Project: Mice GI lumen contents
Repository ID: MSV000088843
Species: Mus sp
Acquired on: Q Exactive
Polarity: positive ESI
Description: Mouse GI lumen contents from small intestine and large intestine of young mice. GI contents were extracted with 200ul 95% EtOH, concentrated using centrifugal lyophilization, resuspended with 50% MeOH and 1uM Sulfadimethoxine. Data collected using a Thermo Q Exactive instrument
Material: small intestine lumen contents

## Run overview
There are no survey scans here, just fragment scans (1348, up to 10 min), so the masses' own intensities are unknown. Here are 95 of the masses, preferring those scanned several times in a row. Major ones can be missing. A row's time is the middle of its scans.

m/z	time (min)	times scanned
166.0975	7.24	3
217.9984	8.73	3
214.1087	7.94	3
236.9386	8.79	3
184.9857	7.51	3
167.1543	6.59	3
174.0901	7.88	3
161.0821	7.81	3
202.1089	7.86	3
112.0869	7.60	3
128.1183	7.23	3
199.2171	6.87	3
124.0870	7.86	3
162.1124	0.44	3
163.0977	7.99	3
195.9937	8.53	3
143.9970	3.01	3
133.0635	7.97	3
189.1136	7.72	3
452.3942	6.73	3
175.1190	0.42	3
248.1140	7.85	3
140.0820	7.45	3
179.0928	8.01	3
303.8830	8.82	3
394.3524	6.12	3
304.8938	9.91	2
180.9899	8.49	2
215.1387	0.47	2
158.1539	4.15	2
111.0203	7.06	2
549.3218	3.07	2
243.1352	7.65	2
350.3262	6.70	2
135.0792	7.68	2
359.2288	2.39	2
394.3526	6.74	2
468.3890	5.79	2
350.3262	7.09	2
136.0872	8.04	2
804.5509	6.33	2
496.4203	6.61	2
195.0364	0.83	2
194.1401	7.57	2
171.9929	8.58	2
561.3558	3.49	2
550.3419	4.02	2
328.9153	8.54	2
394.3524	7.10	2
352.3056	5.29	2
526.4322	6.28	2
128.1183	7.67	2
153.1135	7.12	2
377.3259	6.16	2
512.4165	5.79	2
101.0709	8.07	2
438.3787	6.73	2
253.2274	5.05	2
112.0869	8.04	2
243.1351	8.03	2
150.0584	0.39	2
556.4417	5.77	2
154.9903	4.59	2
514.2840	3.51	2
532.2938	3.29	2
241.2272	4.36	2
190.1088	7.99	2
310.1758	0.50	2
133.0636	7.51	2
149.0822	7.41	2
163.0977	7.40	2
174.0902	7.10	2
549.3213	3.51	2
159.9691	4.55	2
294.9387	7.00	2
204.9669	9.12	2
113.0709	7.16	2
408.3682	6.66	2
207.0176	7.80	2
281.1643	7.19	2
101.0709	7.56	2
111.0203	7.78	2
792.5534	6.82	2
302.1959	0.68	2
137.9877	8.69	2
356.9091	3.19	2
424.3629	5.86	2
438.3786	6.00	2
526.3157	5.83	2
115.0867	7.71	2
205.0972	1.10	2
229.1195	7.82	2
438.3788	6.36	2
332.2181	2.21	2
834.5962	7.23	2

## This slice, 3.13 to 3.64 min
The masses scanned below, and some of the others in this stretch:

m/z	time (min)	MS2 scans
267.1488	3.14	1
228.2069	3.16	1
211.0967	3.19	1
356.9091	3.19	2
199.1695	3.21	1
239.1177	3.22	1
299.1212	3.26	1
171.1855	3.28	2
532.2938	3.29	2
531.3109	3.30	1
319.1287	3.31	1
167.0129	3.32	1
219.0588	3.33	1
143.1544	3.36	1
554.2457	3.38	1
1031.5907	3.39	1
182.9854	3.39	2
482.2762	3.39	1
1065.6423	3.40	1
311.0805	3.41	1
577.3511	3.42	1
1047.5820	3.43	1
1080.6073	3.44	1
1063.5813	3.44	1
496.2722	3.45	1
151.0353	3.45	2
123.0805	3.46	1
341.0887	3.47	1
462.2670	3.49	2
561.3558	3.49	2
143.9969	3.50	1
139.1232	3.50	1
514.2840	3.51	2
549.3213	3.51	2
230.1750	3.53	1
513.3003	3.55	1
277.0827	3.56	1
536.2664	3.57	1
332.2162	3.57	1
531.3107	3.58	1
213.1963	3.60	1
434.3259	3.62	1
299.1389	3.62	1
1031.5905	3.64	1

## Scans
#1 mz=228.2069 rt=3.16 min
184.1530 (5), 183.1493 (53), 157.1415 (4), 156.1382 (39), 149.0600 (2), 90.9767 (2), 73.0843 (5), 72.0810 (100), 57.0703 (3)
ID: Composition C12H26N3O+; not identified further.
Peaks: 183.1493 C10H19N2O+ (loss of C2H7N) | 156.1382 C9H18NO+ (loss of C3H8N2) | 72.0810 C4H10N+ (loss of C8H16N2O)

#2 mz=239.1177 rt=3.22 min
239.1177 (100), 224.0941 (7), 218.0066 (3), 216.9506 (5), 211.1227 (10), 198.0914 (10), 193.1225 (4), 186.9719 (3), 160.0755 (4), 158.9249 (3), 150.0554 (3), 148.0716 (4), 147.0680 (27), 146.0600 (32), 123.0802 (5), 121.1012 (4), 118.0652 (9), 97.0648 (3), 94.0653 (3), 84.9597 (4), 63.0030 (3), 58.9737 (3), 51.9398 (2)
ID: Composition C15H15N2O+; not identified further.
Peaks: 239.1177 C15H15N2O+ precursor | 224.0941 C14H12N2O+• | 211.1227 C14H15N2+ (loss of CO) | 198.0914 C13H12NO+ (loss of C2H3N) | 160.0755 C10H10NO+ (loss of C5H5N) | 147.0680 C9H9NO+• | 146.0600 C9H8NO+ (loss of C6H7N) | 123.0802 C8H11O+ (loss of C7H4N2) | 118.0652 C8H8N+ (loss of C7H7NO) | 97.0648 C6H9O+ (loss of C9H6N2) | 94.0653 C6H8N+ (loss of C9H7NO)

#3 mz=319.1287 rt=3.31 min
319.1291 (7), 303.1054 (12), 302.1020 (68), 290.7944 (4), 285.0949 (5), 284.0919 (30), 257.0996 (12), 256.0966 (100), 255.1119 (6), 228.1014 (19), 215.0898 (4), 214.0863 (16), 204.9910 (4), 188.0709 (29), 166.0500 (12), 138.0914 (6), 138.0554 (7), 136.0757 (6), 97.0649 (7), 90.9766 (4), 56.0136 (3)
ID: Composition C16H19N2O5+; not identified further.
Peaks: 319.1291 C16H19N2O5+ precursor | 302.1020 C16H16NO5+ (loss of NH3) | 284.0919 C16H14NO4+ (loss of H2O + NH3) | 256.0966 C15H14NO3+ (loss of CH5NO2) | 255.1119 C15H15N2O2+ (loss of CH2O2 + H2O) | 228.1014 C14H14NO2+ (loss of C2H5NO3) | 214.0863 C13H12NO2+ (loss of C3H7NO3) | 188.0709 C11H10NO2+ (loss of C5H9NO3) | 166.0500 C8H8NO3+ (loss of C8H11NO2) | 138.0914 C8H12NO+ (loss of C8H7NO4) | 138.0554 C7H8NO2+ (loss of C9H11NO3) | 136.0757 C8H10NO+ (loss of C8H9NO4) | 97.0649 C6H9O+

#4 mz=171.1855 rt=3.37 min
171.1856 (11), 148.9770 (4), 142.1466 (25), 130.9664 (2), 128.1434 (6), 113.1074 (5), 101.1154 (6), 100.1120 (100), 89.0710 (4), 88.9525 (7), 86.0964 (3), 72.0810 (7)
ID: Ion C10H23N2+, likely [M+H]+ of C10H22N2; structure open.
Peaks: 171.1856 C10H23N2+ precursor | 128.1434 C8H18N+ (loss of C2H5N) | 113.1074 C6H13N2+ (loss of C4H10) | 100.1120 C6H14N+ (loss of C4H9N) | 72.0810 C4H10N+ (loss of C6H13N)
Chance of each structure for C10H22N2 [M+H]+: N,N,N',N'-tetraethylethene-1,2-diamine, CCN(C=CN(CC)CC)CC 17% | not listed 83%

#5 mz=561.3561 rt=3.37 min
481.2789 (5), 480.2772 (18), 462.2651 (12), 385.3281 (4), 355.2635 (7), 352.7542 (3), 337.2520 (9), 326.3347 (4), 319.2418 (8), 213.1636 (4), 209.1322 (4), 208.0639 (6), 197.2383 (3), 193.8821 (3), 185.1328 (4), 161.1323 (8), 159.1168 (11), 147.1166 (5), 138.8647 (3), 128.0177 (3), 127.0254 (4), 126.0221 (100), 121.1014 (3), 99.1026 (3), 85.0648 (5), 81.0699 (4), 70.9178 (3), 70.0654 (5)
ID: Best ion formula, uncertain: C28H53N2O7S+. This scan alone may not settle the call.
Peaks: 480.2772 C26H42NO5S+ | 337.2520 C16H37N2O3S+ | 319.2418 C16H35N2O2S+ | 213.1636 C16H21+ | 208.0639 C7H14NO4S+ | 161.1323 C12H17+ | 159.1168 C12H15+ | 147.1166 C11H15+ | 126.0221 C2H8NO3S+ | 85.0648 C5H9O+ | 81.0699 C6H9+ | 70.0654 C4H8N+
Chance of each structure for C28H49NO7S [M+NH4]+: CCC1C(O)C2C3CCC(C(C)CCC(=O)NCCS(=O)(=O)O)C3(C)CC(O)C2C2(C)CCC(O)CC12 24% | CC(CC(C)C1CCC2C3C(O)C(C)C4CC(O)CCC4(C)C3CC(O)C12C)C(=O)NCCS(=O)(=O)O 5% | not listed 71%

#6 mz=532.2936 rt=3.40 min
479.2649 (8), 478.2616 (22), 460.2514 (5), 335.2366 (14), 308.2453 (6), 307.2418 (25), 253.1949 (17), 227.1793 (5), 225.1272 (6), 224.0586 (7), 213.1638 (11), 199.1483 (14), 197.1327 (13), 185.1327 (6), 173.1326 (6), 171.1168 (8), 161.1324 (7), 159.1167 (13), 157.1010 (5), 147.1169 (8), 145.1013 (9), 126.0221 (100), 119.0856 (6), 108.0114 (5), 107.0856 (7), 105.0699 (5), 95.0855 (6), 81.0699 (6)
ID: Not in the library, but it fragments like taurohyocholic acid (CC(CCC(=O)NCCS(=O)(=O)O)C1CCC2C3C(O)C(O)C4CC(O)CCC4(C)C3CCC12C) offset by +15.9949 = +O. Ion C26H46NO8S+, neutral C26H45NO8S. The link is tentative.
Peaks: 335.2366 C24H31O+ | 227.1793 C17H23+ | 225.1272 C16H17O+ | 224.0586 C7H14NO5S+ | 213.1638 C16H21+ | 199.1483 C15H19+ | 197.1327 C15H17+ | 185.1327 C14H17+ | 173.1326 C13H17+ | 171.1168 C13H15+ | 161.1324 C12H17+ | 159.1167 C12H15+ | 157.1010 C12H13+ | 147.1169 C11H15+ | 145.1013 C11H13+ | 126.0221 C2H8NO3S+ | 119.0856 C9H11+ | 108.0114 C2H6NO2S+ | 107.0856 C8H11+ | 105.0699 C8H9+ | 95.0855 C7H11+ | 81.0699 C6H9+

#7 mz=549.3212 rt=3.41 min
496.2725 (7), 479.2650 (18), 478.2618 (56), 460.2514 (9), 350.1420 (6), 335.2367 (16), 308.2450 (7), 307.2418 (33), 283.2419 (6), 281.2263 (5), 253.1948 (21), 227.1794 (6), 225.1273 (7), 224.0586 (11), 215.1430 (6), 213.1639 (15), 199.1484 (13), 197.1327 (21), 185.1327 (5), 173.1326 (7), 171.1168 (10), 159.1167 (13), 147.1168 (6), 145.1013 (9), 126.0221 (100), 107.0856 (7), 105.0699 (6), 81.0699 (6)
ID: Ion C26H49N2O8S+, likely [M+NH4]+ of C26H45NO8S; structure open. Class: Steroids and steroid derivatives.
Peaks: 496.2725 C26H42NO6S+ (loss of 2 H2O + NH3) | 478.2618 C26H40NO5S+ | 460.2514 C26H38NO4S+ | 283.2419 C21H31+ | 281.2263 C21H29+ | 253.1948 C19H25+ | 227.1794 C17H23+ | 224.0586 C7H14NO5S+ | 215.1430 C15H19O+ | 213.1639 C16H21+ | 199.1484 C15H19+ | 197.1327 C15H17+ | 185.1327 C14H17+ | 173.1326 C13H17+ | 171.1168 C13H15+ | 159.1167 C12H15+ | 147.1168 C11H15+ | 145.1013 C11H13+ | 126.0221 C2H8NO3S+ | 107.0856 C8H11+ | 105.0699 C8H9+ | 81.0699 C6H9+
Chance of each structure for C26H45NO8S [M+NH4]+: CC(CC(O)C(=O)NCCS(=O)(=O)O)C1CCC2C3C(O)CC4CC(O)CCC4(C)C3CC(O)C12C 11% | CC(CC(O)C(=O)NCCS(=O)(=O)O)C1CC(O)C2C3C(O)CC4CC(O)CCC4(C)C3CCC12C 3% | not listed 86%

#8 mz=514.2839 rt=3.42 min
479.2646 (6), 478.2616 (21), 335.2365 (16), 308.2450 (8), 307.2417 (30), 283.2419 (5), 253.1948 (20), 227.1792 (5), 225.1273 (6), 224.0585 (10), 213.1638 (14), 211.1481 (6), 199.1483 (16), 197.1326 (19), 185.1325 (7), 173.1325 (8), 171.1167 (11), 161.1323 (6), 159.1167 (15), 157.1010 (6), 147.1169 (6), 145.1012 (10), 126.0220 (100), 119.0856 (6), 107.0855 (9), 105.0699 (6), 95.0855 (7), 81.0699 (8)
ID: Comes out with scan 7, and together they fit one molecule, C26H45NO8S, as [M+NH4]+ there and [M+H-H2O]+ here. That would make the ion C26H44NO7S+.
Peaks: 478.2616 C26H40NO5S+ (loss of 2 H2O) | 335.2365 C24H31O+ | 307.2417 C23H31+ | 283.2419 C21H31+ | 253.1948 C19H25+ | 227.1792 C17H23+ | 225.1273 C16H17O+ | 224.0585 C7H14NO5S+ | 213.1638 C16H21+ | 211.1481 C16H19+ | 199.1483 C15H19+ | 197.1326 C15H17+ | 185.1325 C14H17+ | 173.1325 C13H17+ | 171.1167 C13H15+ | 161.1323 C12H17+ | 159.1167 C12H15+ | 157.1010 C12H13+ | 147.1169 C11H15+ | 145.1012 C11H13+ | 126.0220 C2H8NO3S+ | 119.0856 C9H11+ | 107.0855 C8H11+ | 105.0699 C8H9+ | 95.0855 C7H11+ | 81.0699 C6H9+
Chance of each structure for C26H43NO7S [M+H]+: CC(=CCC(=O)NCCS(=O)(=O)O)C1CCC2C3C(O)C(O)C4CC(O)CCC4(C)C3CCC12C (in silico) 20% | CC(C=CC(=O)NCCS(=O)(=O)O)C1CCC2C3C(O)CC4CC(O)CCC4(C)C3CC(O)C12C (in silico) 3% | not listed 77%

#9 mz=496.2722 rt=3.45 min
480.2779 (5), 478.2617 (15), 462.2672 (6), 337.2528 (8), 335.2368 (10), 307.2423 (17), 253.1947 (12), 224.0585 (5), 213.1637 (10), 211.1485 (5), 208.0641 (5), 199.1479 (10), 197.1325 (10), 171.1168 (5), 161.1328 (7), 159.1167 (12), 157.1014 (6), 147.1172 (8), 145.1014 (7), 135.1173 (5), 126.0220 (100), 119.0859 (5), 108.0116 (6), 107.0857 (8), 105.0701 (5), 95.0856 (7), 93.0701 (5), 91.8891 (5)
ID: Elutes with scan 7, and together they fit one molecule, C26H45NO8S, as [M+NH4]+ there and [M+H-2H2O]+ here. So this ion is probably C26H42NO6S+.
Peaks: 478.2617 C26H40NO5S+ (loss of H2O) | 337.2528 C24H33O+ | 335.2368 C24H31O+ | 213.1637 C16H21+ | 211.1485 C16H19+ | 208.0641 C7H14NO4S+ | 199.1479 C15H19+ | 197.1325 C15H17+ | 171.1168 C13H15+ | 161.1328 C12H17+ | 159.1167 C12H15+ | 157.1014 C12H13+ | 147.1172 C11H15+ | 145.1014 C11H13+ | 135.1173 C10H15+ | 126.0220 C2H8NO3S+ | 119.0859 C9H11+ | 108.0116 C2H6NO2S+ | 107.0857 C8H11+ | 105.0701 C8H9+ | 95.0856 C7H11+ | 93.0701 C7H9+

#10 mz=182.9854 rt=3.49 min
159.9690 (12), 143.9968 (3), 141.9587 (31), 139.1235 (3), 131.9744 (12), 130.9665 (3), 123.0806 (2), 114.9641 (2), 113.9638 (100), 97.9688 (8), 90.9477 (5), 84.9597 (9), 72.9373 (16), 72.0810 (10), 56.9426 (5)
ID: Likely inorganic or metal-containing ion.

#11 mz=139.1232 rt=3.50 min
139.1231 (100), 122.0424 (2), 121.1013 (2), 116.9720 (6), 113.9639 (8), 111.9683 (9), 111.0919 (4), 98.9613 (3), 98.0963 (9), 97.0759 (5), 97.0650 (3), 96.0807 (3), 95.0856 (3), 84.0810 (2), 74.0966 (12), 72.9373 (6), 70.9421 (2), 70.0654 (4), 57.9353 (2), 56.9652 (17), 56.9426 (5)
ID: Best ion formula, uncertain: C8H15N2+. This spectrum alone may not be enough to confirm it.

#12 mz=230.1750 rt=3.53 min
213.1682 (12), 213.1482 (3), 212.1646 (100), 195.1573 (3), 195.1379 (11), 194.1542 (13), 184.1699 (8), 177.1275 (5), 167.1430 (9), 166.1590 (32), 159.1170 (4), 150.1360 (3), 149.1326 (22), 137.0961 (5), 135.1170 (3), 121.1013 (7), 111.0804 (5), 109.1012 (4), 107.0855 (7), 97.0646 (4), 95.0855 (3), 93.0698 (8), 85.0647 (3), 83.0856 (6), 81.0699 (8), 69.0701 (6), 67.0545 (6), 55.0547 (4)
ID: Ion C12H24NO3+, likely [M+H]+ of C12H23NO3; structure open. Class: Fatty Acyls.
Peaks: 212.1646 C12H22NO2+ (loss of H2O) | 195.1379 C12H19O2+ (loss of H2O + NH3) | 194.1542 C12H20NO+ (loss of 2 H2O) | 184.1699 C11H22NO+ (loss of CH2O2) | 177.1275 C12H17O+ (loss of 2 H2O + NH3) | 167.1430 C11H19O+ (loss of CH5NO2) | 166.1590 C11H20N+ (loss of CH2O2 + H2O) | 149.1326 C11H17+ | 137.0961 C9H13O+ | 121.1013 C9H13+ | 111.0804 C7H11O+ (loss of C5H13NO2) | 107.0855 C8H11+ | 97.0646 C6H9O+ (loss of C6H15NO2) | 93.0698 C7H9+ | 83.0856 C6H11+ (loss of C6H13NO3) | 81.0699 C6H9+ (loss of C6H15NO3) | 69.0701 C5H9+ (loss of C7H15NO3) | 67.0545 C5H7+ (loss of C7H17NO3)
Chance of each structure for C12H23NO3 [M+H]+: 12-amino-12-oxododecanoic acid, NC(=O)CCCCCCCCCCC(=O)O (in silico) 21% | not listed 79%

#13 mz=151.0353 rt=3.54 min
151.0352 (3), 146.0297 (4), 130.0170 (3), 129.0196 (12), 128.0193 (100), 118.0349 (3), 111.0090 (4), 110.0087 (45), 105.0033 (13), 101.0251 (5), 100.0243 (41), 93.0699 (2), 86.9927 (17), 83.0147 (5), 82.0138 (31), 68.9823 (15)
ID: Reads as magnesium adduct ion (MgC5H7N2O2+).

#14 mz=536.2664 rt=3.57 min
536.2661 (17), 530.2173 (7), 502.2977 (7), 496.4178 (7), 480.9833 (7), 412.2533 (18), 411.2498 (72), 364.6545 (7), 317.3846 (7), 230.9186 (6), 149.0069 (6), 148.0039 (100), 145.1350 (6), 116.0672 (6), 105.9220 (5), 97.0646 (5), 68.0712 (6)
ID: Best ion formula, uncertain: C26H43NNaO7S+. Another ion of the same compound would help confirm this.
Peaks: 536.2661 C26H43NNaO7S+ precursor | 411.2498 C24H36NaO4+ (loss of C2H7NO3S) | 97.0646 C6H9O+

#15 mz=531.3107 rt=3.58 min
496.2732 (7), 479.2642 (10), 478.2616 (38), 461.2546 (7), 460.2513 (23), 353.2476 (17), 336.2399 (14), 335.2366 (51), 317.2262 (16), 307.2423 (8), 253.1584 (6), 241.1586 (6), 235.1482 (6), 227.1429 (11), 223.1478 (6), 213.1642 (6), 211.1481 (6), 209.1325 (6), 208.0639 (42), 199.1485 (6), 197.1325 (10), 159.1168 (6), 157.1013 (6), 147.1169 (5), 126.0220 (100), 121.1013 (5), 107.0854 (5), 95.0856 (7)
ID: Best ion formula, uncertain: C26H47N2O7S+.
Peaks: 496.2732 C26H42NO6S+ (loss of H2O + NH3) | 478.2616 C26H40NO5S+ (loss of 2 H2O + NH3) | 460.2513 C26H38NO4S+ | 241.1586 C17H21O+ | 227.1429 C16H19O+ | 213.1642 C16H21+ | 211.1481 C16H19+ | 208.0639 C7H14NO4S+ | 199.1485 C15H19+ | 197.1325 C15H17+ | 159.1168 C12H15+ | 157.1013 C12H13+ | 147.1169 C11H15+ | 126.0220 C2H8NO3S+ | 121.1013 C9H13+ | 107.0854 C8H11+ | 95.0856 C7H11+
Chance of each structure for C26H43NO7S [M+NH4]+: CC(CCC(=O)NCCS(=O)(=O)O)C1CCC2C3C(=O)C(O)C4CC(O)CCC4(C)C3CCC12C (in silico) 14% | not listed 86%

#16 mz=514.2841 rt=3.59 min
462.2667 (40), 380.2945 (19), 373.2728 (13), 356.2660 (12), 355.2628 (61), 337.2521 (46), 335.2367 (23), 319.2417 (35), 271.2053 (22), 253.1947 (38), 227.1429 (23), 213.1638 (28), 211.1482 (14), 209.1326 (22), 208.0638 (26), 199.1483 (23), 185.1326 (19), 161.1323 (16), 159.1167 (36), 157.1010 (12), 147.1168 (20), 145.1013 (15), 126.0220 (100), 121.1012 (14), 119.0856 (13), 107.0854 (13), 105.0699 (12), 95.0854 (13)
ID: Elutes with scan 7, and together they fit one molecule, C26H45NO8S, as [M+NH4]+ there and [M+H-H2O]+ here. The ion is then C26H44NO7S+.
Peaks: 373.2728 C24H37O3+ (loss of C2H7NO4S) | 355.2628 C24H35O2+ | 337.2521 C24H33O+ | 335.2367 C24H31O+ | 319.2417 C24H31+ | 271.2053 C19H27O+ | 253.1947 C19H25+ | 227.1429 C16H19O+ | 213.1638 C16H21+ | 211.1482 C16H19+ | 209.1326 C16H17+ | 208.0638 C7H14NO4S+ | 199.1483 C15H19+ | 185.1326 C14H17+ | 161.1323 C12H17+ | 159.1167 C12H15+ | 157.1010 C12H13+ | 147.1168 C11H15+ | 145.1013 C11H13+ | 126.0220 C2H8NO3S+ | 121.1012 C9H13+ | 119.0856 C9H11+ | 107.0854 C8H11+ | 105.0699 C8H9+ | 95.0854 C7H11+

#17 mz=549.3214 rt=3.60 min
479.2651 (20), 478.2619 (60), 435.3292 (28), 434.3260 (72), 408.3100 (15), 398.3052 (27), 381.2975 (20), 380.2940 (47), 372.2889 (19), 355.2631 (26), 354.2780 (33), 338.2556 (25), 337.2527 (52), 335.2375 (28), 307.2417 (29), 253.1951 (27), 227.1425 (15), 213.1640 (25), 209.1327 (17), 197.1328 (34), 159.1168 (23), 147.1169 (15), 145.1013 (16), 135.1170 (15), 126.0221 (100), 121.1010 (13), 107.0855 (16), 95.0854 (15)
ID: Best ion formula, uncertain: C26H49N2O8S+. This scan alone may not settle the call.
Peaks: 478.2619 C26H40NO5S+ | 408.3100 C24H42NO4+ (loss of C2H7NO4S) | 372.2889 C24H38NO2+ | 355.2631 C24H35O2+ | 354.2780 C24H36NO+ | 253.1951 C19H25+ | 227.1425 C16H19O+ | 213.1640 C16H21+ | 197.1328 C15H17+ | 159.1168 C12H15+ | 147.1169 C11H15+ | 145.1013 C11H13+ | 135.1170 C10H15+ | 126.0221 C2H8NO3S+ | 121.1010 C9H13+ | 107.0855 C8H11+ | 95.0854 C7H11+

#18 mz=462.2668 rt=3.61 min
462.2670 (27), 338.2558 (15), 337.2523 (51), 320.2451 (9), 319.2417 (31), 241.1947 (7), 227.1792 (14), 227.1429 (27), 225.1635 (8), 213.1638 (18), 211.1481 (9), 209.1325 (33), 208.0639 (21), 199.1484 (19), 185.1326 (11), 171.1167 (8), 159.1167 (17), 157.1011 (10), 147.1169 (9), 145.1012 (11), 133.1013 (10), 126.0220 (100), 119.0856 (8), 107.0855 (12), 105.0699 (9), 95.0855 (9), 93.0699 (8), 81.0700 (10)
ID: Best ion formula, uncertain: C26H40NO4S+. Possibly formed in the source.
Peaks: 462.2670 C26H40NO4S+ precursor | 337.2523 C24H33O+ (loss of C2H7NO3S) | 319.2417 C24H31+ | 241.1947 C18H25+ | 227.1792 C17H23+ | 227.1429 C16H19O+ | 225.1635 C17H21+ | 213.1638 C16H21+ | 211.1481 C16H19+ | 209.1325 C16H17+ | 208.0639 C7H14NO4S+ | 199.1484 C15H19+ | 185.1326 C14H17+ | 171.1167 C13H15+ | 159.1167 C12H15+ | 157.1011 C12H13+ | 147.1169 C11H15+ | 145.1012 C11H13+ | 133.1013 C10H13+ | 126.0220 C2H8NO3S+ | 119.0856 C9H11+ | 107.0855 C8H11+ | 105.0699 C8H9+ | 95.0855 C7H11+ | 93.0699 C7H9+ | 81.0700 C6H9+

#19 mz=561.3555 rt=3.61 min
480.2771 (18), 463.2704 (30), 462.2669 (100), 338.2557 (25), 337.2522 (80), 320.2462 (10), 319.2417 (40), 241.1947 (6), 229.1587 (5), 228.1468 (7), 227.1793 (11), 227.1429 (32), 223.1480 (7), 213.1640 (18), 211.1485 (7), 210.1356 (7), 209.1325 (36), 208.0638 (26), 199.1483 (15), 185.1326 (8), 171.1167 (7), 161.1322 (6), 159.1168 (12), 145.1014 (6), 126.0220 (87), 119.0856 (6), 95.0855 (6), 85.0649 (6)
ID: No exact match. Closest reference: Taurocholic acid, CC(CCC(=O)NCCS(=O)(=O)O)C1CCC2C3C(O)CC4CC(O)CCC4(C)C3CC(O)C12C ([M+NH4]+ 533.3255), shifted by +28.0313 (+C2H4). So [M+NH4]+ of C28H49NO7S. The link is tentative.
Peaks: 480.2771 C26H42NO5S+ | 462.2669 C26H40NO4S+ | 337.2522 C16H37N2O3S+ | 319.2417 C16H35N2O2S+ | 241.1947 C18H25+ | 227.1793 C17H23+ | 227.1429 C16H19O+ | 213.1640 C16H21+ | 211.1485 C16H19+ | 208.0638 C7H14NO4S+ | 199.1483 C15H19+ | 185.1326 C14H17+ | 171.1167 C13H15+ | 161.1322 C12H17+ | 159.1168 C12H15+ | 145.1014 C11H13+ | 126.0220 C2H8NO3S+ | 119.0856 C9H11+ | 95.0855 C7H11+

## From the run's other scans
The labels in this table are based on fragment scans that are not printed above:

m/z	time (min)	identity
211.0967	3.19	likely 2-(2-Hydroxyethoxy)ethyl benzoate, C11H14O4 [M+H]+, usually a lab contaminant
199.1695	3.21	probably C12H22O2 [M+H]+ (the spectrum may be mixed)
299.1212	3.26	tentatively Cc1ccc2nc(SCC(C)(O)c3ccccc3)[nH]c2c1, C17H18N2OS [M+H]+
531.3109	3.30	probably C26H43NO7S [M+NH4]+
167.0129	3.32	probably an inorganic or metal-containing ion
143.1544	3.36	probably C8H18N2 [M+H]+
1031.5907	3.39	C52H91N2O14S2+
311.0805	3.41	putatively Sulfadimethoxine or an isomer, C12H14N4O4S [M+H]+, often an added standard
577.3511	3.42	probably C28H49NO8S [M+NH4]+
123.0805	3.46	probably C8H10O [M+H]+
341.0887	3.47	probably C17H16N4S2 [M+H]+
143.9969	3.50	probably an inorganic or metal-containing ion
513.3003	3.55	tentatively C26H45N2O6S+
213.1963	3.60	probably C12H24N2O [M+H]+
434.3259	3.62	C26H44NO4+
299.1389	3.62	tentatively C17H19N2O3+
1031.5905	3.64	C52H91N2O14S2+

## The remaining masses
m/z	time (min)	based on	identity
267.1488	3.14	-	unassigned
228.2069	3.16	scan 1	C12H26N3O+
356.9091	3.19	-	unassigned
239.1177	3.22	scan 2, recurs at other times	C15H15N2O+ (perhaps background, or a peak's tail)
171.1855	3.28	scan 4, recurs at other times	probably C10H22N2 [M+H]+ (perhaps background, or a peak's tail)
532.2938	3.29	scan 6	C26H46NO8S+
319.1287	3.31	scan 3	C16H19N2O5+
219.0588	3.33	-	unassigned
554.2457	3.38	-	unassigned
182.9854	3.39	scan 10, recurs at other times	probably an inorganic or metal-containing ion (perhaps background, or a peak's tail)
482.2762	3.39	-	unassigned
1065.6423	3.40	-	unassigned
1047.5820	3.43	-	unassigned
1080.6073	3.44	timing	probably [2M+NH4]+ of the molecule that gives 549.3213 (C26H45NO8S)
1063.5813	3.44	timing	probably [2M+H]+ of the molecule that gives 549.3213 (C26H45NO8S)
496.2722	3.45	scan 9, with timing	probably [M+H-2H2O]+ of the molecule that gives 549.3213 (C26H45NO8S)
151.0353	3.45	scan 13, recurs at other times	probably a magnesium adduct ion (perhaps background, or a peak's tail)
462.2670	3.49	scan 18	tentatively C26H40NO4S+
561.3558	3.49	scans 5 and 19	probably C28H49NO7S [M+NH4]+
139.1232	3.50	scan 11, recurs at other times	tentatively C8H15N2+ (perhaps background, or a peak's tail)
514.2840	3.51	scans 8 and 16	probably C26H43NO7S [M+H]+
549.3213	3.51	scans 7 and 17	probably C26H45NO8S [M+NH4]+
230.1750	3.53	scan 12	probably C12H23NO3 [M+H]+
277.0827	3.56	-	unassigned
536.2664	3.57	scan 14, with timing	probably [M+Na]+ of the molecule that gives 514.2840 (C26H43NO7S)
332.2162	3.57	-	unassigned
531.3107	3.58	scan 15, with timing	probably [M+NH4]+ of the molecule that gives 514.2840 (C26H43NO7S)

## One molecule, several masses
- At 3.51 min, 3 masses probably come from one molecule, C26H43NO7S: 514.2840 [M+H]+, 536.2664 [M+Na]+ and 531.3107 [M+NH4]+.
- At 3.51 min, 4 masses probably come from one molecule, C26H45NO8S: 549.3213 [M+NH4]+, 496.2722 [M+H-2H2O]+, 1063.5813 [2M+H]+ and 1080.6073 [2M+NH4]+.